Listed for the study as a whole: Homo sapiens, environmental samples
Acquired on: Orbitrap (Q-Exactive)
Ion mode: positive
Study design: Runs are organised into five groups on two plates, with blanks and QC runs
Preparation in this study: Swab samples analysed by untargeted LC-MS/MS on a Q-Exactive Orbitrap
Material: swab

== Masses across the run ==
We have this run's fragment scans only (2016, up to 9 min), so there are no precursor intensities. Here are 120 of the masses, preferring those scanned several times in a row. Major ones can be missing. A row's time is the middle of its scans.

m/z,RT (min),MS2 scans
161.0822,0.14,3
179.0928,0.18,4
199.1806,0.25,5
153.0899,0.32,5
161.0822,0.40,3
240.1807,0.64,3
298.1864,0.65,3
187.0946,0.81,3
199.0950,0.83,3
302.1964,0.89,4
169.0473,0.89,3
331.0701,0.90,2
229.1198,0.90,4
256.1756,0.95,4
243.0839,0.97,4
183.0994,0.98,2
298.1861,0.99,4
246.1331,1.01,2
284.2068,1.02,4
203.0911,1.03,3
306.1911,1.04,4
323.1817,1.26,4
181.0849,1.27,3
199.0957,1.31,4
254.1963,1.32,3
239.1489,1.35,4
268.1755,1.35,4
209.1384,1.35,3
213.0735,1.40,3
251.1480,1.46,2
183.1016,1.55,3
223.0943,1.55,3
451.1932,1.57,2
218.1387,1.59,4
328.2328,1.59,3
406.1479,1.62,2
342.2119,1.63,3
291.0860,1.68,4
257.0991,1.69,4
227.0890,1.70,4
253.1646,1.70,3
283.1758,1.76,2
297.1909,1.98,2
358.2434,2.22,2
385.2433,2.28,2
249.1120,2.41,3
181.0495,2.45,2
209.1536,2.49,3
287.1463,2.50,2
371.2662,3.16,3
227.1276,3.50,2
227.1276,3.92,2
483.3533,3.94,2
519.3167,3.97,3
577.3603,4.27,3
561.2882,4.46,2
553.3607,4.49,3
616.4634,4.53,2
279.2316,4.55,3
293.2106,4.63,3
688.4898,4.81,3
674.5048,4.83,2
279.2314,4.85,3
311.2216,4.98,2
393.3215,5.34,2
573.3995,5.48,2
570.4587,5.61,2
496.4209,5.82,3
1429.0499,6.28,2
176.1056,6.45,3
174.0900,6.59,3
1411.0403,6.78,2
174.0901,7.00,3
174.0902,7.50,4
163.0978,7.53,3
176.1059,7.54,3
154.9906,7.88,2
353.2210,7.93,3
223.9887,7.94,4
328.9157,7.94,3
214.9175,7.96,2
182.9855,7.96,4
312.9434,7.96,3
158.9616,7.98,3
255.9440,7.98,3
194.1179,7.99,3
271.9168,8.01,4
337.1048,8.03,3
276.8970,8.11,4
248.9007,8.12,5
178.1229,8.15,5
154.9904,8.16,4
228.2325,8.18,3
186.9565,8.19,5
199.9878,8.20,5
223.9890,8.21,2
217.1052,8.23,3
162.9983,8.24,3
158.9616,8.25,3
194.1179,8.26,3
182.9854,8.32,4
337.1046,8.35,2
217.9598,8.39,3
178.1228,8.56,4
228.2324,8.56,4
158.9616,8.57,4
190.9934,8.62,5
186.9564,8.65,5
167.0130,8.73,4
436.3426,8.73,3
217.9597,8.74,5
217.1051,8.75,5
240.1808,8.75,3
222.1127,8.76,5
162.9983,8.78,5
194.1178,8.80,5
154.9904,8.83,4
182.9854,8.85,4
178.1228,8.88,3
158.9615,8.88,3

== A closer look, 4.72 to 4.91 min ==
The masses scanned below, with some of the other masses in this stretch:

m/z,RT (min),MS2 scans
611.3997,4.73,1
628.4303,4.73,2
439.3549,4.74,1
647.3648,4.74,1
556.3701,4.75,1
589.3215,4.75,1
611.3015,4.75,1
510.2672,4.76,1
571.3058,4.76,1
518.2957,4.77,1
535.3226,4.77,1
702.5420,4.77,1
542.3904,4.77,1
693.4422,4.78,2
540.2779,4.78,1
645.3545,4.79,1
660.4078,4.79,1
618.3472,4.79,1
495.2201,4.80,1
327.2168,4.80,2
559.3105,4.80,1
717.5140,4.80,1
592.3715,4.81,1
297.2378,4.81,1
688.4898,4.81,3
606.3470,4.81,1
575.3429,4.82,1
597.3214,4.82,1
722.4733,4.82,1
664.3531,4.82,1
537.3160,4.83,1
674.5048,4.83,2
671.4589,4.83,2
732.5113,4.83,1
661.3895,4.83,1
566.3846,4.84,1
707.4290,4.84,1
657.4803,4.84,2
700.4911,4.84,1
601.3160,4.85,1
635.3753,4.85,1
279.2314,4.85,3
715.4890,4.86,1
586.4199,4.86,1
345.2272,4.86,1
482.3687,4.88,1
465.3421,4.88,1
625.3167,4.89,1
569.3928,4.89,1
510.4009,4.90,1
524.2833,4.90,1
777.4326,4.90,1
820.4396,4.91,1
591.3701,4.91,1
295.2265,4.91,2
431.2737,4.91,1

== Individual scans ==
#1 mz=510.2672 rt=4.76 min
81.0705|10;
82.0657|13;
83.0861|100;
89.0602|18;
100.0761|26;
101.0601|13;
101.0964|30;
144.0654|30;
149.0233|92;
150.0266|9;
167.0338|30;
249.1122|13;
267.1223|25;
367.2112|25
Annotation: Fragments with one fitting formula: 144.0654 C6H10NO3+, 101.0964 C6H13O+, 101.0601 C5H9O2+, 100.0761 C5H10NO+, 89.0602 C4H9O2+, 83.0861 C6H11+, 82.0657 C5H8N+, 81.0705 C6H9+. Tentative formulas, best first: C24H41NNaO9+, score 0.22; C19H45NO12P+, score 0.13.

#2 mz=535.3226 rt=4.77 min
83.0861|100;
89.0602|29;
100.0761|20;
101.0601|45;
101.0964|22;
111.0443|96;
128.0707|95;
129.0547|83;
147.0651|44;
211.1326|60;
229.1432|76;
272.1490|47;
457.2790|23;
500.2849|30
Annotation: Fragments with one fitting formula: 111.0443 C6H7O2+, 101.0964 C6H13O+, 101.0601 C5H9O2+, 100.0761 C5H10NO+, 89.0602 C4H9O2+, 83.0861 C6H11+. Tentative formulas, best first: C25H47N2O10+, score 0.43.

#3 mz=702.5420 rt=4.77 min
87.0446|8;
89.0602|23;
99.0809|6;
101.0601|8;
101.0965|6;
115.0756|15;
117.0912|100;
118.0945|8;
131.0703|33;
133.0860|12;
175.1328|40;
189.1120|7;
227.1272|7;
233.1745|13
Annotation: Fragments with one fitting formula: 117.0912 C6H13O2+, 115.0756 C6H11O2+, 101.0965 C6H13O+, 101.0601 C5H9O2+, 99.0809 C6H11O+, 89.0602 C4H9O2+, 87.0446 C4H7O2+.

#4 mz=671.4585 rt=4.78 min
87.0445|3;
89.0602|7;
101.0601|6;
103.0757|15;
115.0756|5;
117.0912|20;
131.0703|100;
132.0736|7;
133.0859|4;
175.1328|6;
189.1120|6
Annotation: The ion is C33H67O13+. Another ion of the same compound would help confirm this.
Peaks: 189.1120 C9H17O4+; 175.1328 C9H19O3+; 117.0912 C6H13O2+; 115.0756 C6H11O2+; 103.0757 C5H11O2+; 101.0601 C5H9O2+; 89.0602 C4H9O2+

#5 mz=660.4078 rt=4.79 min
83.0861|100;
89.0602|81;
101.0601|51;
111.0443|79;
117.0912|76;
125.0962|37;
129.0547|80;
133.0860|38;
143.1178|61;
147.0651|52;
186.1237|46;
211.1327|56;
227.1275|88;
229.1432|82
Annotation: Fragments with one fitting formula: 129.0547 C6H9O3+, 125.0962 C8H13O+, 117.0912 C6H13O2+, 111.0443 C6H7O2+, 101.0601 C5H9O2+, 89.0602 C4H9O2+, 83.0861 C6H11+.

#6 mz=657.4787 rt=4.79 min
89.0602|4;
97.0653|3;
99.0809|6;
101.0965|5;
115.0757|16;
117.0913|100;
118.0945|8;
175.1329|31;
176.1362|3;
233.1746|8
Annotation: Likely PPG (11), CC(O)COC(C)COC(C)COC(C)COC(C)COC(C)COC(C)COC(C)COC(C)COC(C)COC(C)CO (C33H68O12, [M+H]+). Class: Organooxygen compounds.
Candidates for C33H68O12 [M+H]+, with the chance of each: 0.89 PPG (11), CC(O)COC(C)COC(C)COC(C)COC(C)COC(C)COC(C)COC(C)COC(C)COC(C)COC(C)CO; 0.11 other
Peaks: 233.1746 C12H25O4+; 175.1329 C9H19O3+; 117.0913 C6H13O2+; 115.0757 C6H11O2+; 101.0965 C6H13O+; 99.0809 C6H11O+; 89.0602 C4H9O2+ (piece *COC(C)CO)

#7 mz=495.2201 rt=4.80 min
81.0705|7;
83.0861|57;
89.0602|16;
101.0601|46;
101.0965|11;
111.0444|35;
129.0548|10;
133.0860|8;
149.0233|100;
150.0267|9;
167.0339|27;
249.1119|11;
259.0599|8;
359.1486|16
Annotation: Fragments with one fitting formula: 129.0548 C6H9O3+, 111.0444 C6H7O2+, 101.0965 C6H13O+, 101.0601 C5H9O2+, 89.0602 C4H9O2+, 83.0861 C6H11+, 81.0705 C6H9+. Tentative formulas, best first: C18H40O13P+, score 0.17; C29H35O5S+, score 0.16; C23H36NaO10+, score 0.15.

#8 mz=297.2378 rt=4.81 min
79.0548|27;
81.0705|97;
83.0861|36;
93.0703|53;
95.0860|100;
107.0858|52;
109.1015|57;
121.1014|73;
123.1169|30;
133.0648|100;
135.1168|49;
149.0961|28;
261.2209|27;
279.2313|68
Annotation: Fragments with one fitting formula: 135.1168 C10H15+, 123.1169 C9H15+, 121.1014 C9H13+, 109.1015 C8H13+, 107.0858 C8H11+, 95.0860 C7H11+, 93.0703 C7H9+, 83.0861 C6H11+, 81.0705 C6H9+, 79.0548 C6H7+.

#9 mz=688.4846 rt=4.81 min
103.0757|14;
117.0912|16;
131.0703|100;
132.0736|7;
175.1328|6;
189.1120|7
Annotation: C33H70NO13+; most likely C33H66O13 as [M+NH4]+. No structure assigned.
Candidates for C33H66O13 [M+NH4]+, with the chance of each: 0.12 CC(O)COC(C)COC(C)COC(C)COC(C)COC(C)COC(C)COC(C)COC(C)COC(C)COC(C)C(=O)O (in silico); 0.06 CC(O)COC(C)COC(C)COC(C)COC(C)COC(C)COC(C)COC(C)COC(C)COC(C)COCCC(=O)O; 0.82 other
Peaks: 189.1120 C9H17O4+; 175.1328 C9H19O3+; 117.0912 C6H13O2+; 103.0757 C5H11O2+

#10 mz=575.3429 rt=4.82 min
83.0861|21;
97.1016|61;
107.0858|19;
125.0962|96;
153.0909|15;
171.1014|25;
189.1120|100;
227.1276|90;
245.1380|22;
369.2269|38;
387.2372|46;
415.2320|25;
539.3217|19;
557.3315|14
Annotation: Tentative composition C29H51O11+.
Peaks: 557.3315 C29H49O10+; 539.3217 C29H47O9+; 415.2320 C21H35O8+; 387.2372 C20H35O7+; 369.2269 C20H33O6+; 245.1380 C12H21O5+; 227.1276 C12H19O4+; 189.1120 C9H17O4+; 171.1014 C9H15O3+; 153.0909 C9H13O2+; 125.0962 C8H13O+; 107.0858 C8H11+; 97.1016 C7H13+; 83.0861 C6H11+

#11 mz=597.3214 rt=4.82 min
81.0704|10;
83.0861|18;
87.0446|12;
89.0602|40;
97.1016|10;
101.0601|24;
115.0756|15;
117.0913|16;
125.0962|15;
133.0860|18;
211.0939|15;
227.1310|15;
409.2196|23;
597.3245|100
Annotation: Tentative composition C29H50NaO11+.
Peaks: 597.3245 C29H50NaO11+ (precursor); 409.2196 C20H34NaO7+; 211.0939 C9H16NaO4+; 125.0962 C8H13O+; 117.0913 C6H13O2+; 115.0756 C6H11O2+; 101.0601 C5H9O2+; 97.1016 C7H13+; 89.0602 C4H9O2+; 87.0446 C4H7O2+; 83.0861 C6H11+; 81.0704 C6H9+

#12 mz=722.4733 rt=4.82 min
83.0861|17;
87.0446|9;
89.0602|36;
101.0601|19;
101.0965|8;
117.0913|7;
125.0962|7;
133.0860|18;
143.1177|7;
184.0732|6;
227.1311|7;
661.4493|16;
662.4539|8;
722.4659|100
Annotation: Fragments with one fitting formula: 125.0962 C8H13O+, 117.0913 C6H13O2+, 101.0965 C6H13O+, 101.0601 C5H9O2+, 89.0602 C4H9O2+, 87.0446 C4H7O2+, 83.0861 C6H11+. Tentative formulas, best first: C40H69NO8P+, score 0.22.

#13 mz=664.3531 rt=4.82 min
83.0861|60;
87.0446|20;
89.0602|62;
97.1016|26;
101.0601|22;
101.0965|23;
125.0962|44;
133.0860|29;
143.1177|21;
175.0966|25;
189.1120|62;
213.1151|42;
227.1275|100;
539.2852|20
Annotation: Fragments with one fitting formula: 125.0962 C8H13O+, 101.0965 C6H13O+, 101.0601 C5H9O2+, 97.1016 C7H13+, 89.0602 C4H9O2+, 87.0446 C4H7O2+, 83.0861 C6H11+.

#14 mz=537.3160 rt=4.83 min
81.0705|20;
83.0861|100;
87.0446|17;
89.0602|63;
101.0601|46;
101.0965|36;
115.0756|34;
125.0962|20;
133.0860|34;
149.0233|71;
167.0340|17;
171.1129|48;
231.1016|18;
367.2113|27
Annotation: Fragments with one fitting formula: 125.0962 C8H13O+, 115.0756 C6H11O2+, 101.0965 C6H13O+, 101.0601 C5H9O2+, 89.0602 C4H9O2+, 87.0446 C4H7O2+, 83.0861 C6H11+, 81.0705 C6H9+. Tentative formulas, best first: C28H45N2O8+, score 0.30.

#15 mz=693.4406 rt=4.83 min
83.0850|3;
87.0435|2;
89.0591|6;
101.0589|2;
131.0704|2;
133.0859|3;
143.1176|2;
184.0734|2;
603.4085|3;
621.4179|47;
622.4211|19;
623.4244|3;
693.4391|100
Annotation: C33H66NaO13+; most likely C33H66O13 as [M+Na]+. No structure assigned. Another ion of the same compound would help confirm this.
Peaks: 693.4391 C33H66NaO13+ (precursor); 621.4179 C30H62NaO11+; 603.4085 C30H60NaO10+; 89.0591 C4H9O2+; 87.0435 C4H7O2+; 83.0850 C6H11+

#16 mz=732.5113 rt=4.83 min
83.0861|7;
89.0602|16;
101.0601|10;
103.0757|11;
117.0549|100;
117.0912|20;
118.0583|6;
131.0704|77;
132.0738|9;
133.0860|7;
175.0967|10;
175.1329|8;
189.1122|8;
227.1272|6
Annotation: Fragments with one fitting formula: 117.0912 C6H13O2+, 117.0549 C5H9O3+, 103.0757 C5H11O2+, 101.0601 C5H9O2+, 89.0602 C4H9O2+, 83.0861 C6H11+.

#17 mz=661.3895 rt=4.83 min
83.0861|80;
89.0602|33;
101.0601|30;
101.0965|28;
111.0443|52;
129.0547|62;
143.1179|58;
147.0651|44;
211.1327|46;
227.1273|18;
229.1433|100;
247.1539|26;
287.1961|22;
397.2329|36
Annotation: Fragments with one fitting formula: 129.0547 C6H9O3+, 111.0443 C6H7O2+, 101.0965 C6H13O+, 101.0601 C5H9O2+, 89.0602 C4H9O2+, 83.0861 C6H11+. Tentative formulas, best first: C32H57N2O12+, score 0.08.

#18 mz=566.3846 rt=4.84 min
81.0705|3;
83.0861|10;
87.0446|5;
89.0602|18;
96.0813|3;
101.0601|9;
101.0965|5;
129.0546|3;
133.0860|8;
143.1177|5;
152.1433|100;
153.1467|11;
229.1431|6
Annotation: Tentative composition C26H57NNaO10+. Another ion of the same compound would help confirm this.
Peaks: 229.1431 C12H21O4+; 152.1433 C10H18N+; 101.0965 C6H13O+; 101.0601 C5H9O2+; 89.0602 C4H9O2+; 87.0446 C4H7O2+; 83.0861 C6H11+

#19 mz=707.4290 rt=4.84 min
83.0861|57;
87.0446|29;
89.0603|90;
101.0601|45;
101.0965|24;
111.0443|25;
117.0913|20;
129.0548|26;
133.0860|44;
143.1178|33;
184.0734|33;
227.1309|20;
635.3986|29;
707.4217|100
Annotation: Fragments with one fitting formula: 129.0548 C6H9O3+, 117.0913 C6H13O2+, 111.0443 C6H7O2+, 101.0965 C6H13O+, 101.0601 C5H9O2+, 89.0603 C4H9O2+, 87.0446 C4H7O2+, 83.0861 C6H11+.

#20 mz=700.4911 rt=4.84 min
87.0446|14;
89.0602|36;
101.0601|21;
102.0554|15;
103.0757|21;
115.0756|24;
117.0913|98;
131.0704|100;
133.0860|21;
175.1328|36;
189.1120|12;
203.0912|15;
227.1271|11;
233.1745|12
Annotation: Tentative formulas, best first: C38H71NO8P+, score 0.76. If right, neutral C38H70NO8P, [M+H]+. Assuming C38H71NO8P+: fragments: 233.1745 C12H25O4+, 203.0912 C9H15O5+, 189.1120 C9H17O4+, 175.1328 C9H19O3+, 117.0913 C6H13O2+, 115.0756 C6H11O2+, 103.0757 C5H11O2+, 102.0554 C4H8NO2+, 101.0601 C5H9O2+, 87.0446 C4H7O2+.

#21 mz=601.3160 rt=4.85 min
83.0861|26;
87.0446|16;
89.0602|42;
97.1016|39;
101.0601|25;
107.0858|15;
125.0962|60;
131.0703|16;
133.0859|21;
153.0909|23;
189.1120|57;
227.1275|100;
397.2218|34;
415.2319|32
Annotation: Fragments with one fitting formula: 125.0962 C8H13O+, 107.0858 C8H11+, 101.0601 C5H9O2+, 97.1016 C7H13+, 89.0602 C4H9O2+, 87.0446 C4H7O2+, 83.0861 C6H11+.

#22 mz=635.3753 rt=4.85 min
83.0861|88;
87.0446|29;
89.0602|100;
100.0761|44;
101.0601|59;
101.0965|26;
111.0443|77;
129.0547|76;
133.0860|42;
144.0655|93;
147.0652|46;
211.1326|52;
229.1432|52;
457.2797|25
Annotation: Tentative composition C35H51N6O3S+. The call may need more than this one scan.
Candidates for C35H50N6O3S [M+H]+, with the chance of each: 0.40 CC(C)c1nc(CN(C)C(=O)NC(CCN2CCOCC2)C(=O)NC(CCC(N)Cc2ccccc2)Cc2ccccc2)cs1; 0.60 other
Peaks: 457.2797 C28H41O3S+; 211.1326 C12H19O3+; 144.0655 C6H10NO3+; 129.0547 C6H9O3+; 111.0443 C6H7O2+; 101.0965 C6H13O+; 101.0601 C5H9O2+; 100.0761 C5H10NO+; 87.0446 C4H7O2+; 83.0861 C6H11+

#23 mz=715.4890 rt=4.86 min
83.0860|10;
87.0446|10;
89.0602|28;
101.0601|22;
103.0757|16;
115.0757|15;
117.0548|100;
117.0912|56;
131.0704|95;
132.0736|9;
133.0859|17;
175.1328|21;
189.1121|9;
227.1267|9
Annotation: Fragments with one fitting formula: 117.0912 C6H13O2+, 117.0548 C5H9O3+, 115.0757 C6H11O2+, 103.0757 C5H11O2+, 101.0601 C5H9O2+, 89.0602 C4H9O2+, 87.0446 C4H7O2+, 83.0860 C6H11+.

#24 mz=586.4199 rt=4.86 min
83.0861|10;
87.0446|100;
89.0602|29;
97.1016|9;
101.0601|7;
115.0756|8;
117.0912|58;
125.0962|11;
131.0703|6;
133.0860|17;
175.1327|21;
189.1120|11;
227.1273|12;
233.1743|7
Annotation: Fragments with one fitting formula: 125.0962 C8H13O+, 117.0912 C6H13O2+, 115.0756 C6H11O2+, 101.0601 C5H9O2+, 97.1016 C7H13+, 89.0602 C4H9O2+, 87.0446 C4H7O2+, 83.0861 C6H11+.

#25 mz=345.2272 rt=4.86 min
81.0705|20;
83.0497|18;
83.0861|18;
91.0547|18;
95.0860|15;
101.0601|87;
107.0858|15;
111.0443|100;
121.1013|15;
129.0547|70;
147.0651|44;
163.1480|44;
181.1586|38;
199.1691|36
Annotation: C18H33O6+; most likely C18H32O6 as [M+H]+. No structure assigned.
Candidates for C18H32O6 [M+H]+, with the chance of each: 0.12 O=C(O)CCCCCCCCCCCOC(=O)CCCCC(=O)O (in silico); 0.88 other
Peaks: 199.1691 C12H23O2+; 181.1586 C12H21O+; 163.1480 C12H19+; 147.0651 C6H11O4+; 129.0547 C6H9O3+; 121.1013 C9H13+; 111.0443 C6H7O2+; 107.0858 C8H11+; 101.0601 C5H9O2+; 95.0860 C7H11+; 91.0547 C7H7+; 83.0861 C6H11+; 83.0497 C5H7O+; 81.0705 C6H9+

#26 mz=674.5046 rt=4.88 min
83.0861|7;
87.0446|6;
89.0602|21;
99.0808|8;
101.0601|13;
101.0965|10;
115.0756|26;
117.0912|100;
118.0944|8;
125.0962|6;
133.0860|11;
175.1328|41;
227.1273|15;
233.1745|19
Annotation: Appears at about the same time as scan 6, and the two masses fit one molecule, C33H68O12, as [M+H]+ there and [M+NH4]+ here. Tentatively PPG (11), CC(O)COC(C)COC(C)COC(C)COC(C)COC(C)COC(C)COC(C)COC(C)COC(C)COC(C)CO (C33H68O12, [M+NH4]+). Class: Organooxygen compounds.
Candidates for C33H68O12 [M+NH4]+, with the chance of each: 0.51 PPG (11), CC(O)COC(C)COC(C)COC(C)COC(C)COC(C)COC(C)COC(C)COC(C)COC(C)COC(C)CO; 0.49 other
Peaks: 233.1745 C12H25O4+; 175.1328 C9H19O3+; 125.0962 C8H13O+; 117.0912 C6H13O2+; 115.0756 C6H11O2+; 101.0965 C6H13O+; 101.0601 C5H9O2+; 99.0808 C6H11O+; 89.0602 C4H9O2+; 87.0446 C4H7O2+; 83.0861 C6H11+

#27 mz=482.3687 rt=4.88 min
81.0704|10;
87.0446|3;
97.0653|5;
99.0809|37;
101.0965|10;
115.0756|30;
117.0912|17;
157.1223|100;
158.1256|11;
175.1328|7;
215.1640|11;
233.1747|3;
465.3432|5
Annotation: C24H52NO8+; most likely C24H48O8 as [M+NH4]+. No structure assigned.
Candidates for C24H48O8 [M+NH4]+, with the chance of each: 0.16 C=CCOCC(C)OCC(C)OCC(C)OCC(C)OCC(C)OCC(C)OCC(C)O (in silico); 0.05 1,5,9,13,17,21,25,29-octaoxacyclodotriacontane, C1COCCCOCCCOCCCOCCCOCCCOCCCOCCCOC1; 0.05 CCC(C)(C)C(=O)OCCCOCCCOCCCOCCCOCCCOCCCO; 0.74 other
Peaks: 465.3432 C24H49O8+; 215.1640 C12H23O3+; 175.1328 C9H19O3+; 157.1223 C9H17O2+; 117.0912 C6H13O2+; 115.0756 C6H11O2+; 101.0965 C6H13O+; 99.0809 C6H11O+; 97.0653 C6H9O+; 81.0704 C6H9+

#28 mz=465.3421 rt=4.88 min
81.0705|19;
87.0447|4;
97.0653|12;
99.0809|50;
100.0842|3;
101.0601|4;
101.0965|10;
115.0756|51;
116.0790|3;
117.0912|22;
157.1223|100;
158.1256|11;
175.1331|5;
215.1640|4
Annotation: Elutes with scan 27, and the two masses fit one molecule, C24H48O8, as [M+NH4]+ there and [M+H]+ here. That would make the ion C24H49O8+.
Peaks: 215.1640 C12H23O3+; 175.1331 C9H19O3+; 157.1223 C9H17O2+; 117.0912 C6H13O2+; 115.0756 C6H11O2+; 101.0965 C6H13O+; 99.0809 C6H11O+; 97.0653 C6H9O+; 81.0705 C6H9+

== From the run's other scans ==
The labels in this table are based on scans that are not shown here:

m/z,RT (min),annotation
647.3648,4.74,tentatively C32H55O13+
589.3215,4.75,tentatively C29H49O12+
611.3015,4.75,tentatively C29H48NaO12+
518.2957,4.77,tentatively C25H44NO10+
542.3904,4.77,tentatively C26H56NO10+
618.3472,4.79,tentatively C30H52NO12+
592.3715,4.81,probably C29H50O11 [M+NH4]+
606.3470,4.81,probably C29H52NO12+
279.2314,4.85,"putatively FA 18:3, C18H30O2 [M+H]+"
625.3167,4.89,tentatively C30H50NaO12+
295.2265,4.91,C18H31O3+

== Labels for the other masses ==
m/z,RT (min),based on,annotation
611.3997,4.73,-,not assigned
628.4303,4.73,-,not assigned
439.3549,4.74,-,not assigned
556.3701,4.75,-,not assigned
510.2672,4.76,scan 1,not assigned
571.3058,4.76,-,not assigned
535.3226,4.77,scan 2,not assigned
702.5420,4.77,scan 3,not assigned
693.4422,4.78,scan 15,probably C33H66O13 [M+Na]+
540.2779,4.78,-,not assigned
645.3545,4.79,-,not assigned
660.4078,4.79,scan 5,not assigned
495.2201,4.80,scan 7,not assigned
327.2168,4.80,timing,probably [M+H-H2O]+ of the molecule that gives 345.2272 (C18H32O6)
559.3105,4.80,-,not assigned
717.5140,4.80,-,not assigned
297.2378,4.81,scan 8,not assigned
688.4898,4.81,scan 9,probably C33H66O13 [M+NH4]+
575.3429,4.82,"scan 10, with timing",probably [M+H]+ of the molecule that gives 592.3715 (C29H50O11)
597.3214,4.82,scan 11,tentatively C29H50NaO11+
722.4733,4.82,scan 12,not assigned
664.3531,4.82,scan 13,not assigned
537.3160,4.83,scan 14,not assigned
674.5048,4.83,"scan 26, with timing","probably [M+NH4]+ of the molecule that gives 657.4803 (likely PPG (11)), usually a lab contaminant"
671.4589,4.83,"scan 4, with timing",probably [M+H]+ of the molecule that gives 693.4422 (C33H66O13)
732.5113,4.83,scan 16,not assigned
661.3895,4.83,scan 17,not assigned
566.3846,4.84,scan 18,tentatively C26H57NNaO10+
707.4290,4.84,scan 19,not assigned
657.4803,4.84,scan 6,"likely PPG (11), C33H68O12 [M+H]+, usually a lab contaminant"
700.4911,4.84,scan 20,not assigned
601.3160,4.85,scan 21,not assigned
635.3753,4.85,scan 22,tentatively C35H51N6O3S+
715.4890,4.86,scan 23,not assigned
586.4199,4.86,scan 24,not assigned
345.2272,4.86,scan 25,probably C18H32O6 [M+H]+
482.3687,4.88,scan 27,probably C24H48O8 [M+NH4]+
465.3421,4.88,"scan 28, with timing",probably [M+H]+ of the molecule that gives 482.3687 (C24H48O8)
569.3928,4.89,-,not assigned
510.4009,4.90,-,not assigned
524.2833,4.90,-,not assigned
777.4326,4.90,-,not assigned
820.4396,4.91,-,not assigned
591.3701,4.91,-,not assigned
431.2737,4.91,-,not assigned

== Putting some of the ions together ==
- At 4.78 min, 2 masses probably come from one molecule, C33H66O13: 693.4422 [M+Na]+ and 671.4589 [M+H]+.
- At 4.81 min, 2 masses probably come from one molecule, C29H50O11: 592.3715 [M+NH4]+ and 575.3429 [M+H]+.
- At 4.84 min, 2 masses probably come from one molecule, likely PPG (11) (C33H68O12), usually a lab contaminant: 657.4803 [M+H]+ and 674.5048 [M+NH4]+.
- At 4.86 min, 2 masses probably come from one molecule, C18H32O6: 345.2272 [M+H]+ and 327.2168 [M+H-H2O]+.
- At 4.88 min, 2 masses probably come from one molecule, C24H48O8: 482.3687 [M+NH4]+ and 465.3421 [M+H]+.